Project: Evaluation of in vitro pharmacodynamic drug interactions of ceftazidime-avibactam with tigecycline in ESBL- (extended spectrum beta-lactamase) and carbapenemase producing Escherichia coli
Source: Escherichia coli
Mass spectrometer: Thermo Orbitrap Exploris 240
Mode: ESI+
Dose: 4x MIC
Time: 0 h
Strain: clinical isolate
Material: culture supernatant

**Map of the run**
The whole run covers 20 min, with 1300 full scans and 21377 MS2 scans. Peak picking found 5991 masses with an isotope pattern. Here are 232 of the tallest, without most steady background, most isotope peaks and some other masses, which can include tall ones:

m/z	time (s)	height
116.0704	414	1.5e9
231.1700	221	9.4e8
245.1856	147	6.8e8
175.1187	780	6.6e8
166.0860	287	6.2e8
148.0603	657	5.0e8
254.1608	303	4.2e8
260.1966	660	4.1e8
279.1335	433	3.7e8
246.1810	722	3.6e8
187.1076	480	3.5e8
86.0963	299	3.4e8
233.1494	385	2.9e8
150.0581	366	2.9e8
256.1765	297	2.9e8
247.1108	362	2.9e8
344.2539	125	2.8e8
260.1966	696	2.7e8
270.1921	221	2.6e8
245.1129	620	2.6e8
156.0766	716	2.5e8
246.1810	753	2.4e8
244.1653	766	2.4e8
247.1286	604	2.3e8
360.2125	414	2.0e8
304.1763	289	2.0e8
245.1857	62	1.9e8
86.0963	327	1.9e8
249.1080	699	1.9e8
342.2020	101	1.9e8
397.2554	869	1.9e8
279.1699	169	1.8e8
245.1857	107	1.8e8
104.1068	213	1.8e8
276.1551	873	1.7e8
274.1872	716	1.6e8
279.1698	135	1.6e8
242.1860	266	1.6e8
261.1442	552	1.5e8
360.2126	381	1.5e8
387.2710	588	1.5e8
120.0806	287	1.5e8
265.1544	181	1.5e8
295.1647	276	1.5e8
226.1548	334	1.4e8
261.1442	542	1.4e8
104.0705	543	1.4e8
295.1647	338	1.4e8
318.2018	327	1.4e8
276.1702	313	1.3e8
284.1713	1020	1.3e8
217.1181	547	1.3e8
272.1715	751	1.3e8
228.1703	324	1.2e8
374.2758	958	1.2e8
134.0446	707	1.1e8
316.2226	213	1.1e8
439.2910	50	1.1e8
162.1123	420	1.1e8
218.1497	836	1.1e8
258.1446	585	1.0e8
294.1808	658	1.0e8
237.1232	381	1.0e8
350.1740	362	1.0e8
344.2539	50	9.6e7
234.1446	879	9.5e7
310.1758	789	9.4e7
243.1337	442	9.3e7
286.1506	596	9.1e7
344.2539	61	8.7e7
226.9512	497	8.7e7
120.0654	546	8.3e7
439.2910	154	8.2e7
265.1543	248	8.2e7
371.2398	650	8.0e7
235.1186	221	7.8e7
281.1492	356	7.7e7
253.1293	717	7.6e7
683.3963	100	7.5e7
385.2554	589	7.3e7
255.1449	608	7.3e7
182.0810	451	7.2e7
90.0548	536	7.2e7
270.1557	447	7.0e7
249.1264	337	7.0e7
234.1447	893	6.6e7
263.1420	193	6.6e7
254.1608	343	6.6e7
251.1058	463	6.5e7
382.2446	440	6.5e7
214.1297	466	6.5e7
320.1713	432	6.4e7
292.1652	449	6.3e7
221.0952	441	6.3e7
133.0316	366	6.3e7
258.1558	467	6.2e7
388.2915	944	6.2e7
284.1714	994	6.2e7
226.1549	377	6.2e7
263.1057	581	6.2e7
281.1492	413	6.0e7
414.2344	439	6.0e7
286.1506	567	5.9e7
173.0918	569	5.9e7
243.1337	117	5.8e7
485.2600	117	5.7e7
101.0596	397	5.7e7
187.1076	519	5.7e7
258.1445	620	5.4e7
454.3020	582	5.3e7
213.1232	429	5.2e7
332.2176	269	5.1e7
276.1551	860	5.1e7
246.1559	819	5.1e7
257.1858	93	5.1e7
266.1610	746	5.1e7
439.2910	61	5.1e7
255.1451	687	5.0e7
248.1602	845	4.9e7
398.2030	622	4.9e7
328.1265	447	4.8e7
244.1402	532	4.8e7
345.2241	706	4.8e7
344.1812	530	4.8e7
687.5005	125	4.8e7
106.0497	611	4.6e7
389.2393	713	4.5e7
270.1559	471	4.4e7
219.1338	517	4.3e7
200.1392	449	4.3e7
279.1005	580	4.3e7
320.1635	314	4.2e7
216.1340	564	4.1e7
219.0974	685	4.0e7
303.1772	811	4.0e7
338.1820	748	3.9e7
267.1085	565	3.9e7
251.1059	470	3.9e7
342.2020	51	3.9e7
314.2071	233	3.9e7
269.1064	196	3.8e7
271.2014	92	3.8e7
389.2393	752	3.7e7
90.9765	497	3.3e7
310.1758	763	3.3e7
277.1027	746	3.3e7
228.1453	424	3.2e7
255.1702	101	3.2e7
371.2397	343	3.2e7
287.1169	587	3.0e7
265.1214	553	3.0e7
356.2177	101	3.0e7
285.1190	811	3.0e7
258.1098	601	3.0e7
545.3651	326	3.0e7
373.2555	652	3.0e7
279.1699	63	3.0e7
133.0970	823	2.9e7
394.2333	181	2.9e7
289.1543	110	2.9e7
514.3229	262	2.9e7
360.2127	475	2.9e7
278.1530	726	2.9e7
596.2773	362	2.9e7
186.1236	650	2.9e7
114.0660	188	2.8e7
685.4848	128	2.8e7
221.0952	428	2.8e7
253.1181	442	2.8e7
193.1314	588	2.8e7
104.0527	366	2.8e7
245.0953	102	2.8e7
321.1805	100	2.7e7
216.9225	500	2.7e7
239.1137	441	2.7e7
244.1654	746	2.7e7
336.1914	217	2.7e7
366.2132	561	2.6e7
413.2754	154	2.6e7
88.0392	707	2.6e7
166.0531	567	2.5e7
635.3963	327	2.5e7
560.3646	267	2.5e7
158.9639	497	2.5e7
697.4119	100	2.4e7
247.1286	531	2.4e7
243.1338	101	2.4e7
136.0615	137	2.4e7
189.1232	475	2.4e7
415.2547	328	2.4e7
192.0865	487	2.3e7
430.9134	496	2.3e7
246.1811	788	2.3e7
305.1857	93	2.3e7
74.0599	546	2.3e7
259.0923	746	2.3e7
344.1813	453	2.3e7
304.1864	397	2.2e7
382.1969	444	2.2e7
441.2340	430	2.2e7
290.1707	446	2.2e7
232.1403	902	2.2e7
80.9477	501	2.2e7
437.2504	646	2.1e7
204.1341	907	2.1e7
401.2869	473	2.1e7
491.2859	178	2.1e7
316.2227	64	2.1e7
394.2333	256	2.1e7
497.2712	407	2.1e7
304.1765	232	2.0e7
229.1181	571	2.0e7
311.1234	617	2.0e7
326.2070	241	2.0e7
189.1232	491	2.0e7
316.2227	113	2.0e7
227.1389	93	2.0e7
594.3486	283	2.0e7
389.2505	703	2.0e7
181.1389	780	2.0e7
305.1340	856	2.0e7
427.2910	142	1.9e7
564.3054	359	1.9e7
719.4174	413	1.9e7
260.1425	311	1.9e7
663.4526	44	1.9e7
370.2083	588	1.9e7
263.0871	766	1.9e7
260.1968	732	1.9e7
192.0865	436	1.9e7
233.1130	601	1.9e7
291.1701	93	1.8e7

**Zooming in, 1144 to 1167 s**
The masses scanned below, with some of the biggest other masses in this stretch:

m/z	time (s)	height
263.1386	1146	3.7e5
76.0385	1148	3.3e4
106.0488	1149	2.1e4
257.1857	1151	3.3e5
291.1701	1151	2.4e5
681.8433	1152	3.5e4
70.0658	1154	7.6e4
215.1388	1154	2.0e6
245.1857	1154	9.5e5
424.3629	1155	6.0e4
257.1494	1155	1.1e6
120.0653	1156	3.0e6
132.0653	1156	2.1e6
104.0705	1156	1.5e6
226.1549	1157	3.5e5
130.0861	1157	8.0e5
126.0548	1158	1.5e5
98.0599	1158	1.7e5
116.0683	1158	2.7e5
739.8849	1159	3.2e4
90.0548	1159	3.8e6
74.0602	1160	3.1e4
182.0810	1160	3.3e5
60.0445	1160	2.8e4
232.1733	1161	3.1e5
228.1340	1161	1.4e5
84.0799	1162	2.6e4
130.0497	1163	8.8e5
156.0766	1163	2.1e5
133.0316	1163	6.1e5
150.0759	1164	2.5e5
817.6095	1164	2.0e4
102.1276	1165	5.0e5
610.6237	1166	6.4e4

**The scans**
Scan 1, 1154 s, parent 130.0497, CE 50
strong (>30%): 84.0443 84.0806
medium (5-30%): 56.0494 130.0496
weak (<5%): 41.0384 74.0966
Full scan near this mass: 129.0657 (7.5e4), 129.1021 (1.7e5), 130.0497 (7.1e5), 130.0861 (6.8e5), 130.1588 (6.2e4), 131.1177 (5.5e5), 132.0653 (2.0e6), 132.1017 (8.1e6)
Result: Ion formula C5H8NO3+; adduct and structure open. The spectrum may be mixed.

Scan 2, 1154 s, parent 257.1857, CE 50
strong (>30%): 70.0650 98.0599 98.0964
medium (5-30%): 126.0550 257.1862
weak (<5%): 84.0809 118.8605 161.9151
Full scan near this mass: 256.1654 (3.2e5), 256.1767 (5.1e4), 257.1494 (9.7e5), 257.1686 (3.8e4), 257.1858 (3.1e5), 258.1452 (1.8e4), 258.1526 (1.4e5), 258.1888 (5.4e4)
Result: Ion formula probably C13H25N2O3+. The spectrum may be mixed.
Fragment ions:
257.1862 precursor
126.0550 C6H8NO2+
98.0964 C6H12N+
98.0599 C5H8NO+
84.0809 C5H10N+
70.0650 C4H8N+

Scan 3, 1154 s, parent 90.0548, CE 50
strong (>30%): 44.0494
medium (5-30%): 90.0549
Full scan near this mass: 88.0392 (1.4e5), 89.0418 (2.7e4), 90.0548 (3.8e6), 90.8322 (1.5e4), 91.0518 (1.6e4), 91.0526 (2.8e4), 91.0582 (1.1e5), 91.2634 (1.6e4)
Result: Tentatively Alanine, CC(N)C(=O)O (C3H7NO2, [M+H]+).
Fragment ions:
90.0549 precursor
44.0494 C2H6N+ loss of CH2O2
Chance of each structure for C3H7NO2 [M+H]+:
Alanine, CC(N)C(=O)O, p=0.51
Sarcosine, CNCC(=O)O, p=0.13
something else, p=0.36

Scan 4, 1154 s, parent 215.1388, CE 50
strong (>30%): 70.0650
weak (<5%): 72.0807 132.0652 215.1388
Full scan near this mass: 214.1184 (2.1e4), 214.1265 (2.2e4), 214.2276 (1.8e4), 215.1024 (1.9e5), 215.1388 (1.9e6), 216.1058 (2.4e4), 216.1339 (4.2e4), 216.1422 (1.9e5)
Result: [M+H]+ of C10H18N2O3; probably H-Pro-Val-OH, CC(C)C(NC(=O)C1CCCN1)C(=O)O or a near isomer.
Fragment ions:
215.1388 precursor
70.0650 C4H8N+

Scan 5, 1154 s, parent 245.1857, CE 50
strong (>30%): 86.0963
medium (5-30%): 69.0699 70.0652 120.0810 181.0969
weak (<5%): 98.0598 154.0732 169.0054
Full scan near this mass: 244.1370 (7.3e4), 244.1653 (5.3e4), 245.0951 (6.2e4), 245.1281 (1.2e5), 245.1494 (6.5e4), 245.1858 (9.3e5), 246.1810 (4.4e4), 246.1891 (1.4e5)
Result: Tentatively H-Leu-Ile-OH, CCC(C)C(NC(=O)C(N)CC(C)C)C(=O)O or a related isomer (C12H24N2O3, [M+H]+).
Fragment ions:
120.0810 C8H10N+
98.0598 C5H8NO+
86.0963 C5H12N+
70.0652 C4H8N+
69.0699 C5H9+

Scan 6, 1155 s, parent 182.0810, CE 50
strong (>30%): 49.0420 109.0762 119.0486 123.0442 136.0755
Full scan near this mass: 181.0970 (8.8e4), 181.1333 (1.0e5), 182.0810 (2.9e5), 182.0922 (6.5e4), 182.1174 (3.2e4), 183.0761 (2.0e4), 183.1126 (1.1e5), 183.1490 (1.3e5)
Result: Tentatively Tyrosine, NC(Cc1ccc(O)cc1)C(=O)O or a related isomer (C9H11NO3, [M+H]+).
Fragment ions:
136.0755 C8H10NO+ loss of CH2O2
123.0442 C7H7O2+ loss of C2H5NO
119.0486 C8H7O+ loss of CH5NO2

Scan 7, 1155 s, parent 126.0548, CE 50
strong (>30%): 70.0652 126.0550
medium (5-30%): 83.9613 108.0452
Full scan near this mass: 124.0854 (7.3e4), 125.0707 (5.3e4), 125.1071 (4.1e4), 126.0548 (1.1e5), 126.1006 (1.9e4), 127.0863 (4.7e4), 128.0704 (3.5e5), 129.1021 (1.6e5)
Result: Ion formula C6H8NO2+; adduct and structure open. This scan alone may not settle the call.
Fragment ions:
126.0550 precursor
108.0452 C6H6NO+ loss of H2O
70.0652 C4H8N+ loss of C2O2
Chance of each structure for C6H7NO2 [M+H]+:
4-prop-2-enyl-4H-1,3-oxazol-5-one, C=CCC1N=COC1=O, p=0.09
6-hydroxy-4-methyl-1H-pyridin-2-one, Cc1cc(O)nc(O)c1, p=0.03
something else, p=0.88

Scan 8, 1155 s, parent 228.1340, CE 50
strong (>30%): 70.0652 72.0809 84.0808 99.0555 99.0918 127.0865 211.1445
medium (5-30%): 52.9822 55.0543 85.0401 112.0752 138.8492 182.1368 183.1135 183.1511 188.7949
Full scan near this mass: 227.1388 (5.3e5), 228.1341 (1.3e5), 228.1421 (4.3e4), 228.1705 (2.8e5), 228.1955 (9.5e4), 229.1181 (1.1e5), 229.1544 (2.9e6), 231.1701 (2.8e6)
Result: Ion formula C10H18N3O3+; adduct and structure open. Another ion of the same compound would help confirm this. The spectrum may be mixed.
Fragment ions:
183.1135 C9H15N2O2+ loss of CH3NO
127.0865 C6H11N2O+
112.0752 C6H10NO+
99.0918 C5H11N2+
99.0555 C4H7N2O+
85.0401 C3H5N2O+
84.0808 C5H10N+
72.0809 C4H10N+
70.0652 C4H8N+
55.0543 C4H7+

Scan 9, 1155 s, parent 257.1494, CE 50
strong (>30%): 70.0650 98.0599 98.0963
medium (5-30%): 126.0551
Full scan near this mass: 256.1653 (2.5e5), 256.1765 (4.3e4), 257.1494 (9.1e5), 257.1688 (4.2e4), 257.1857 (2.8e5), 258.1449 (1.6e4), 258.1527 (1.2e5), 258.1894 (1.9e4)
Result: C12H21N2O4+; most likely C12H20N2O4 as [M+H]+. No structure assigned.
Fragment ions:
126.0551 C6H8NO2+
98.0963 C6H12N+
98.0599 C5H8NO+
70.0650 C4H8N+

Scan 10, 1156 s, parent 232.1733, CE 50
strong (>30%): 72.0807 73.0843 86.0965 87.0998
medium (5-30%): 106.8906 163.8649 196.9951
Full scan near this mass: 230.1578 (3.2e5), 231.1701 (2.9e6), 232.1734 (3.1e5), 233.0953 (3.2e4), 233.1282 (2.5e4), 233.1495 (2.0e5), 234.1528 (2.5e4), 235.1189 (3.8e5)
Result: Ion formula C11H23N2O3+; adduct and structure open. What was isolated is the M+1 isotope of that ion.

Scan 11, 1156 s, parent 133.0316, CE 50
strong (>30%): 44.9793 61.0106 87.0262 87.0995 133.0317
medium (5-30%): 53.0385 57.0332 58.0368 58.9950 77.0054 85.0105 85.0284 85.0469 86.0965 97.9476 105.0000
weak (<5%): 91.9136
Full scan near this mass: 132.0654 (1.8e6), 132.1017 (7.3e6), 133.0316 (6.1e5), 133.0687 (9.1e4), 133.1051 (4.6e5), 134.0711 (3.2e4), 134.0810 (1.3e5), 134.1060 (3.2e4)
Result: C5H9O2S+; most likely C5H8O2S as [M+H]+. No structure assigned.
Fragment ions:
133.0317 precursor
105.0000 C3H5O2S+ loss of C2H4
87.0262 C4H7S+ loss of CH2O2
85.0284 C4H5O2+ loss of CH4S
85.0105 C4H5S+ loss of CH4O2
77.0054 C2H5OS+ loss of C3H4O
61.0106 C2H5S+ loss of C3H4O2
58.9950 C2H3S+ loss of C3H6O2
57.0332 C3H5O+ loss of C2H4OS
53.0385 C4H5+ loss of CH4O2S
44.9793 CHS+ loss of C4H8O2
Chance of each structure for C5H8O2S [M+H]+:
3-methylsulfanyloxolan-2-one, CSC1CCOC1=O, p=0.19
something else, p=0.81

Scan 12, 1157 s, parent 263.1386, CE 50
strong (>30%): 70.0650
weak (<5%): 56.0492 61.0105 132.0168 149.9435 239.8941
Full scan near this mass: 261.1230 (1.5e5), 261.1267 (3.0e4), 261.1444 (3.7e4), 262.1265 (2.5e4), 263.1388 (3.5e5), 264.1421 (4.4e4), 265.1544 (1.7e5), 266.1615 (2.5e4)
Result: C14H19N2O3+; most likely C14H18N2O3 as [M+H]+. No structure assigned. This scan alone may not settle the call.
Fragment ions:
70.0650 C4H8N+
Chance of each structure for C14H18N2O3 [M+H]+:
Prolylyphenylalanine, O=C(O)C(Cc1ccccc1)NC(=O)C1CCCN1, p=0.29
something else, p=0.71

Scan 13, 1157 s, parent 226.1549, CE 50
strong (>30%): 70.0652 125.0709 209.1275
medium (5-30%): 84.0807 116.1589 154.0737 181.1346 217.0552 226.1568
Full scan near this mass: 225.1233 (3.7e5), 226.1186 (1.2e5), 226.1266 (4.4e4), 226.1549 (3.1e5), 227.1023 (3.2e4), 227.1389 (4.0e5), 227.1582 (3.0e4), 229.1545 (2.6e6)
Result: C11H20N3O2+; most likely C11H19N3O2 as [M+H]+. No structure assigned.
Fragment ions:
226.1568 precursor
209.1275 C11H17N2O2+ loss of NH3
154.0737 C7H10N2O2+•
125.0709 C6H9N2O+
84.0807 C5H10N+
70.0652 C4H8N+

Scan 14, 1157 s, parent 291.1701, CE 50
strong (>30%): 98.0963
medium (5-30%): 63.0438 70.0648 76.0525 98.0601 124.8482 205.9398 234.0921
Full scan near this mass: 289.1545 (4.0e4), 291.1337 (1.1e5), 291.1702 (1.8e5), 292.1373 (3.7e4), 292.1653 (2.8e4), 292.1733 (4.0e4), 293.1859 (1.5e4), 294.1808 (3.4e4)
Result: Tentatively ethyl piperidinoacetylaminobenzoate, CCOC(=O)c1ccc(NC(=O)CN2CCCCC2)cc1 or a related isomer (C16H22N2O3, [M+H]+).
Fragment ions:
98.0963 C6H12N+
98.0601 C5H8NO+
70.0648 C4H8N+
63.0438 C2H7O2+
Chance of each structure for C16H22N2O3 [M+H]+:
ethyl piperidinoacetylaminobenzoate, CCOC(=O)c1ccc(NC(=O)CN2CCCCC2)cc1, p=0.41
CN1CCCCC1C(=O)NC(Cc1ccccc1)C(=O)O, p=0.05
something else, p=0.54

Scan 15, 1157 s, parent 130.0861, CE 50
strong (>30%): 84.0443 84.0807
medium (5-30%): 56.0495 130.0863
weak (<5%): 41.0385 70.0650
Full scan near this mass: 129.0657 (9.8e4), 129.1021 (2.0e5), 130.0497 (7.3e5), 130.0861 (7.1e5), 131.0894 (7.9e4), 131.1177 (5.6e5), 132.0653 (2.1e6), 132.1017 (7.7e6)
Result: Tentatively Pipecolic acid, O=C(O)C1CCCCN1 (C6H11NO2, [M+H]+). The spectrum may be mixed.
Fragment ions:
130.0863 precursor
84.0807 C5H10N+ loss of CH2O2
84.0443 C4H6NO+ loss of C2H6O
56.0495 C3H6N+ loss of C3H6O2
Chance of each structure for C6H11NO2 [M+H]+:
Pipecolic acid, O=C(O)C1CCCCN1, p=0.70
something else, p=0.30

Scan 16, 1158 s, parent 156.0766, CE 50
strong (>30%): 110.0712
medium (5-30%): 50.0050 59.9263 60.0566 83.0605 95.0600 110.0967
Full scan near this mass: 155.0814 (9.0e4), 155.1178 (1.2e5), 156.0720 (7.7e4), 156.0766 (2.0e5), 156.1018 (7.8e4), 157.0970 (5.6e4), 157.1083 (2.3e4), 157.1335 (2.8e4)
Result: Tentatively histidine, NC(Cc1c[nH]cn1)C(=O)O (C6H9N3O2, [M+H]+).
Fragment ions:
110.0712 C5H8N3+ loss of CH2O2
95.0600 C5H7N2+ loss of CH3NO2
83.0605 C4H7N2+ loss of C2H3NO2
Chance of each structure for C6H9N3O2 [M+H]+:
histidine, NC(Cc1c[nH]cn1)C(=O)O, p=0.60
something else, p=0.40

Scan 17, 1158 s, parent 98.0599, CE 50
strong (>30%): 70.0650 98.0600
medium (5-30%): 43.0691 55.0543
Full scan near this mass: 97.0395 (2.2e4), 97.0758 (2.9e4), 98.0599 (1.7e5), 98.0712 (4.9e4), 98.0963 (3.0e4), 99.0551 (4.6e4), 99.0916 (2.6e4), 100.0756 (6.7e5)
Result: Ion formula C5H8NO+; adduct and structure open.
Fragment ions:
98.0600 precursor
70.0650 C4H8N+ loss of CO
55.0543 C4H7+ loss of HNCO

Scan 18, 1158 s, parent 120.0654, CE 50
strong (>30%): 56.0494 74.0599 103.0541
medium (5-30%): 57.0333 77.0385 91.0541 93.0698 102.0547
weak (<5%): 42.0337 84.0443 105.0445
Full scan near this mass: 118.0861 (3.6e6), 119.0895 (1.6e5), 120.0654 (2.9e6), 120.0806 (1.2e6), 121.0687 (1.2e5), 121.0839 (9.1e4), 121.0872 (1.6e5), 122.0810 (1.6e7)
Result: Ion formula C4H10NO3+; adduct and structure open.
Fragment ions:
102.0547 C4H8NO2+ loss of H2O
84.0443 C4H6NO+ loss of 2 H2O
74.0599 C3H8NO+ loss of CH2O2
57.0333 C3H5O+ loss of CH5NO2
56.0494 C3H6N+ loss of CH2O2 + H2O

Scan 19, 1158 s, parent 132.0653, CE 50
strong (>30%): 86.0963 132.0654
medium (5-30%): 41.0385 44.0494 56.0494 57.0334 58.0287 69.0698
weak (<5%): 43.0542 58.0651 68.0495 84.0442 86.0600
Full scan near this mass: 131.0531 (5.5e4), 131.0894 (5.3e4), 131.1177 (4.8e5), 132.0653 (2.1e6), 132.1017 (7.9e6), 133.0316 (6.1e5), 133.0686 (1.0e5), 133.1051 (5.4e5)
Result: Ion formula C5H10NO3+; adduct and structure open. Some main peaks are unassigned, so the spectrum may be mixed. The spectrum may be mixed.

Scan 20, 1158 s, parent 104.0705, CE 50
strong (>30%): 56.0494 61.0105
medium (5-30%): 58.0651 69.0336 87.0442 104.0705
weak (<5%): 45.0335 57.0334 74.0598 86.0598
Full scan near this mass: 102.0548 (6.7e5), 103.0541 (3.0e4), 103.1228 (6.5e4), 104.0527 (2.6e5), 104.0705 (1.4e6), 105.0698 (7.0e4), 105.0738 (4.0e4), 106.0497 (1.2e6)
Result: C4H10NO2+; most likely C4H9NO2 as [M+H]+. No structure assigned.
Fragment ions:
104.0705 precursor
87.0442 C4H7O2+ loss of NH3
86.0598 C4H8NO+ loss of H2O
74.0598 C3H8NO+ loss of CH2O
69.0336 C4H5O+ loss of H2O + NH3
58.0651 C3H8N+ loss of CH2O2
56.0494 C3H6N+ loss of CH4O2
45.0335 C2H5O+ loss of C2H5NO
Chance of each structure for C4H9NO2 [M+H]+:
(3-aminooxetan-3-yl)methanol, NC1(CO)COC1, p=0.11
something else, p=0.89

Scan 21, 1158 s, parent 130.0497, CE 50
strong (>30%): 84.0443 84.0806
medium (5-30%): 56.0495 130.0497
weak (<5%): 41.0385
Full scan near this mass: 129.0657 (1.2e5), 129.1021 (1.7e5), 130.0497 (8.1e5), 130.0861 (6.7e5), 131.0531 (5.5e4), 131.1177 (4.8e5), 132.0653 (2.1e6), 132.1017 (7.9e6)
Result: Ion formula C5H8NO3+; adduct and structure open.

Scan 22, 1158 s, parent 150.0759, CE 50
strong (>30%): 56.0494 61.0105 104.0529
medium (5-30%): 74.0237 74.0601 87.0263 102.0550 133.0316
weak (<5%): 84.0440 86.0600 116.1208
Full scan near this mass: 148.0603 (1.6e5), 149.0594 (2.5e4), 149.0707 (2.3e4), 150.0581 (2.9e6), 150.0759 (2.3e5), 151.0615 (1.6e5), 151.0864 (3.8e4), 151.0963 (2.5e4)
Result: C5H12NO4+; most likely C5H11NO4 as [M+H]+. No structure assigned. Some main peaks are unassigned, so the spectrum may be mixed. The spectrum may be mixed.

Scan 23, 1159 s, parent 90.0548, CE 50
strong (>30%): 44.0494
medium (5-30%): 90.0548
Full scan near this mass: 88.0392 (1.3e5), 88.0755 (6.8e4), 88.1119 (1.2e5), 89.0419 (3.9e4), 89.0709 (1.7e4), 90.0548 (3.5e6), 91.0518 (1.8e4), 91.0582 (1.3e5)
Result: Tentatively Alanine, CC(N)C(=O)O (C3H7NO2, [M+H]+).
Fragment ions:
90.0548 precursor
44.0494 C2H6N+ loss of CH2O2
Chance of each structure for C3H7NO2 [M+H]+:
Alanine, CC(N)C(=O)O, p=0.51
Sarcosine, CNCC(=O)O, p=0.13
something else, p=0.36

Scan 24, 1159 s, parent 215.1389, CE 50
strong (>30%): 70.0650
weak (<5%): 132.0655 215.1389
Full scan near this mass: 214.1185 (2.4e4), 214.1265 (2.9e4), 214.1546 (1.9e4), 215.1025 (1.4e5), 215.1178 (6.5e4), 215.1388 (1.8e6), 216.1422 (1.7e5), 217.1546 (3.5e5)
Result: [M+H]+ of C10H18N2O3; probably H-Pro-Val-OH, CC(C)C(NC(=O)C1CCCN1)C(=O)O or a near isomer.
Fragment ions:
215.1389 precursor
70.0650 C4H8N+

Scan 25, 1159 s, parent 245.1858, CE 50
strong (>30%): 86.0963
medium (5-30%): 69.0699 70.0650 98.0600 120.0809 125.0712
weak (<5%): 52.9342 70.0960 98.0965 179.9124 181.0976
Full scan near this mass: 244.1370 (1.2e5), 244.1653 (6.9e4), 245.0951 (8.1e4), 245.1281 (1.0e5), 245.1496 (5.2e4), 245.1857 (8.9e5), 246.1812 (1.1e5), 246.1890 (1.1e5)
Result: Tentatively H-Leu-Ile-OH, CCC(C)C(NC(=O)C(N)CC(C)C)C(=O)O or a related isomer (C12H24N2O3, [M+H]+).
Fragment ions:
125.0712 C6H9N2O+
120.0809 C8H10N+
98.0600 C5H8NO+
86.0963 C5H12N+
70.0650 C4H8N+
69.0699 C5H9+

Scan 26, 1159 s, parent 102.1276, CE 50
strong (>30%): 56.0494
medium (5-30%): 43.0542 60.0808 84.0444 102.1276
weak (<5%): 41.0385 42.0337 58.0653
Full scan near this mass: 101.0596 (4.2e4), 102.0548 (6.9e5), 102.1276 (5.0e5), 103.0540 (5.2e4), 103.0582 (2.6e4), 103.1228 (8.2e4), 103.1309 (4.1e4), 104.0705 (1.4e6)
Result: C6H16N+; most likely C6H15N as [M+H]+. No structure assigned. The spectrum may be mixed.

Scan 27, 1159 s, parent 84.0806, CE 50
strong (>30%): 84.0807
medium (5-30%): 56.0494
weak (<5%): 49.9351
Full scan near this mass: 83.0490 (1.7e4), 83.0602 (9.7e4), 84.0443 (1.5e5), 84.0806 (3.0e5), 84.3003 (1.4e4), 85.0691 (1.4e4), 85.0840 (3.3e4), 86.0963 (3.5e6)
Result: Ion formula C5H10N+; adduct and structure open. This scan alone may not settle the call.
Fragment ions:
84.0807 precursor
56.0494 C3H6N+ loss of C2H4
Chance of each structure for C5H9N [M+H]+:
Pentanenitrile, CCCCC#N, p=0.21
1,2,3,6-Tetrahydropyridine, C1=CCNCC1, p=0.03
something else, p=0.76

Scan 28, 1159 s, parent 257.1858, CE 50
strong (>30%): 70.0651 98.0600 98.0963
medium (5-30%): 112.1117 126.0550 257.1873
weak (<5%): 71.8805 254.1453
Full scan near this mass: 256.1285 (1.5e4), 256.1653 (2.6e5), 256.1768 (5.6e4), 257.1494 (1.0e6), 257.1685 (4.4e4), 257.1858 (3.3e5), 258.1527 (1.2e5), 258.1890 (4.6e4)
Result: Ion formula probably C13H25N2O3+. The spectrum may be mixed.
Fragment ions:
257.1873 precursor
126.0550 C6H8NO2+
112.1117 C7H14N+
98.0963 C6H12N+
98.0600 C5H8NO+
70.0651 C4H8N+

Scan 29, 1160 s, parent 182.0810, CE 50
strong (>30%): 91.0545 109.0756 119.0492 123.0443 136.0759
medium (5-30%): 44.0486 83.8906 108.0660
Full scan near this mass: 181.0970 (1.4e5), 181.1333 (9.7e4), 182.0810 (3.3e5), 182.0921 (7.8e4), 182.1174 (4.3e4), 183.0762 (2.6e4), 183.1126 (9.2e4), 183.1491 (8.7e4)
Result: Likely Tyrosine, NC(Cc1ccc(O)cc1)C(=O)O (C9H11NO3, [M+H]+).
Fragment ions:
136.0759 C8H10NO+ tyrosine immonium
123.0443 C7H7O2+ loss of C2H5NO
119.0492 C8H7O+ loss of CH5NO2
91.0545 C7H7+ benzyl/tropylium
44.0486 C2H6N+
Chance of each structure for C9H11NO3 [M+H]+:
Tyrosine, NC(Cc1ccc(O)cc1)C(=O)O, p=0.90
something else, p=0.10

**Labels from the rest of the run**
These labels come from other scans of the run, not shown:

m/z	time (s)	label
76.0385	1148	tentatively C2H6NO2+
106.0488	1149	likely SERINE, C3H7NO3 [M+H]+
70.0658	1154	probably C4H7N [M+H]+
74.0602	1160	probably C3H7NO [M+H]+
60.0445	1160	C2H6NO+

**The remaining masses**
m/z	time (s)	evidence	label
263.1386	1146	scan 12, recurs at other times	probably C14H18N2O3 [M+H]+ (perhaps background, or a peak's tail)
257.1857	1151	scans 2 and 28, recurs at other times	tentatively C13H25N2O3+ (the spectrum may be mixed) (perhaps background, or a peak's tail)
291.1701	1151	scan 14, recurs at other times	tentatively ethyl piperidinoacetylaminobenzoate or an isomer, C16H22N2O3 [M+H]+ (perhaps background, or a peak's tail)
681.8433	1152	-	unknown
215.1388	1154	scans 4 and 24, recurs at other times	likely H-Pro-Val-OH or an isomer, C10H18N2O3 [M+H]+ (perhaps background, or a peak's tail)
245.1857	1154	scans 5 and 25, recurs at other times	tentatively H-Leu-Ile-OH or an isomer, C12H24N2O3 [M+H]+ (perhaps background, or a peak's tail)
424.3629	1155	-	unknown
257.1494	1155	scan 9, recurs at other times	probably C12H20N2O4 [M+H]+ (perhaps background, or a peak's tail)
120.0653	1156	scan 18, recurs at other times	C4H10NO3+ (perhaps background, or a peak's tail)
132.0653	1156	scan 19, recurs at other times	probably C5H10NO3+ (the spectrum may be mixed) (perhaps background, or a peak's tail)
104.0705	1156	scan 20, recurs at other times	probably C4H9NO2 [M+H]+ (perhaps background, or a peak's tail)
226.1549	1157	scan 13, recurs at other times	probably C11H19N3O2 [M+H]+ (perhaps background, or a peak's tail)
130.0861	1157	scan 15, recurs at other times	tentatively Pipecolic acid, C6H11NO2 [M+H]+ (the spectrum may be mixed) (perhaps background, or a peak's tail)
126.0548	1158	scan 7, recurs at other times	probably C6H8NO2+ (perhaps background, or a peak's tail)
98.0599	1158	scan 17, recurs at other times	C5H8NO+ (perhaps background, or a peak's tail)
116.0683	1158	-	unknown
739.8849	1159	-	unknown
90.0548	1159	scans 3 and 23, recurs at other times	tentatively Alanine, C3H7NO2 [M+H]+ (perhaps background, or a peak's tail)
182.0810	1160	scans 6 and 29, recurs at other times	likely Tyrosine, C9H11NO3 [M+H]+ (perhaps background, or a peak's tail)
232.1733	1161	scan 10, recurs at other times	perhaps an isotope peak of C11H23N2O3+ (perhaps background, or a peak's tail)
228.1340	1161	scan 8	probably C10H18N3O3+ (the spectrum may be mixed)
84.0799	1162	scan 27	probably C5H10N+
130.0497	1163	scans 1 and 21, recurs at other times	probably C5H8NO3+ (the spectrum may be mixed) (perhaps background, or a peak's tail)
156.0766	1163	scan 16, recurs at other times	tentatively histidine, C6H9N3O2 [M+H]+ (perhaps background, or a peak's tail)
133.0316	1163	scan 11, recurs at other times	probably C5H8O2S [M+H]+ (perhaps background, or a peak's tail)
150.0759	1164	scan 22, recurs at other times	probably C5H11NO4 [M+H]+ (the spectrum may be mixed) (perhaps background, or a peak's tail)
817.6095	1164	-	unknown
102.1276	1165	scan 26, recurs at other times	probably C6H15N [M+H]+ (the spectrum may be mixed) (perhaps background, or a peak's tail)
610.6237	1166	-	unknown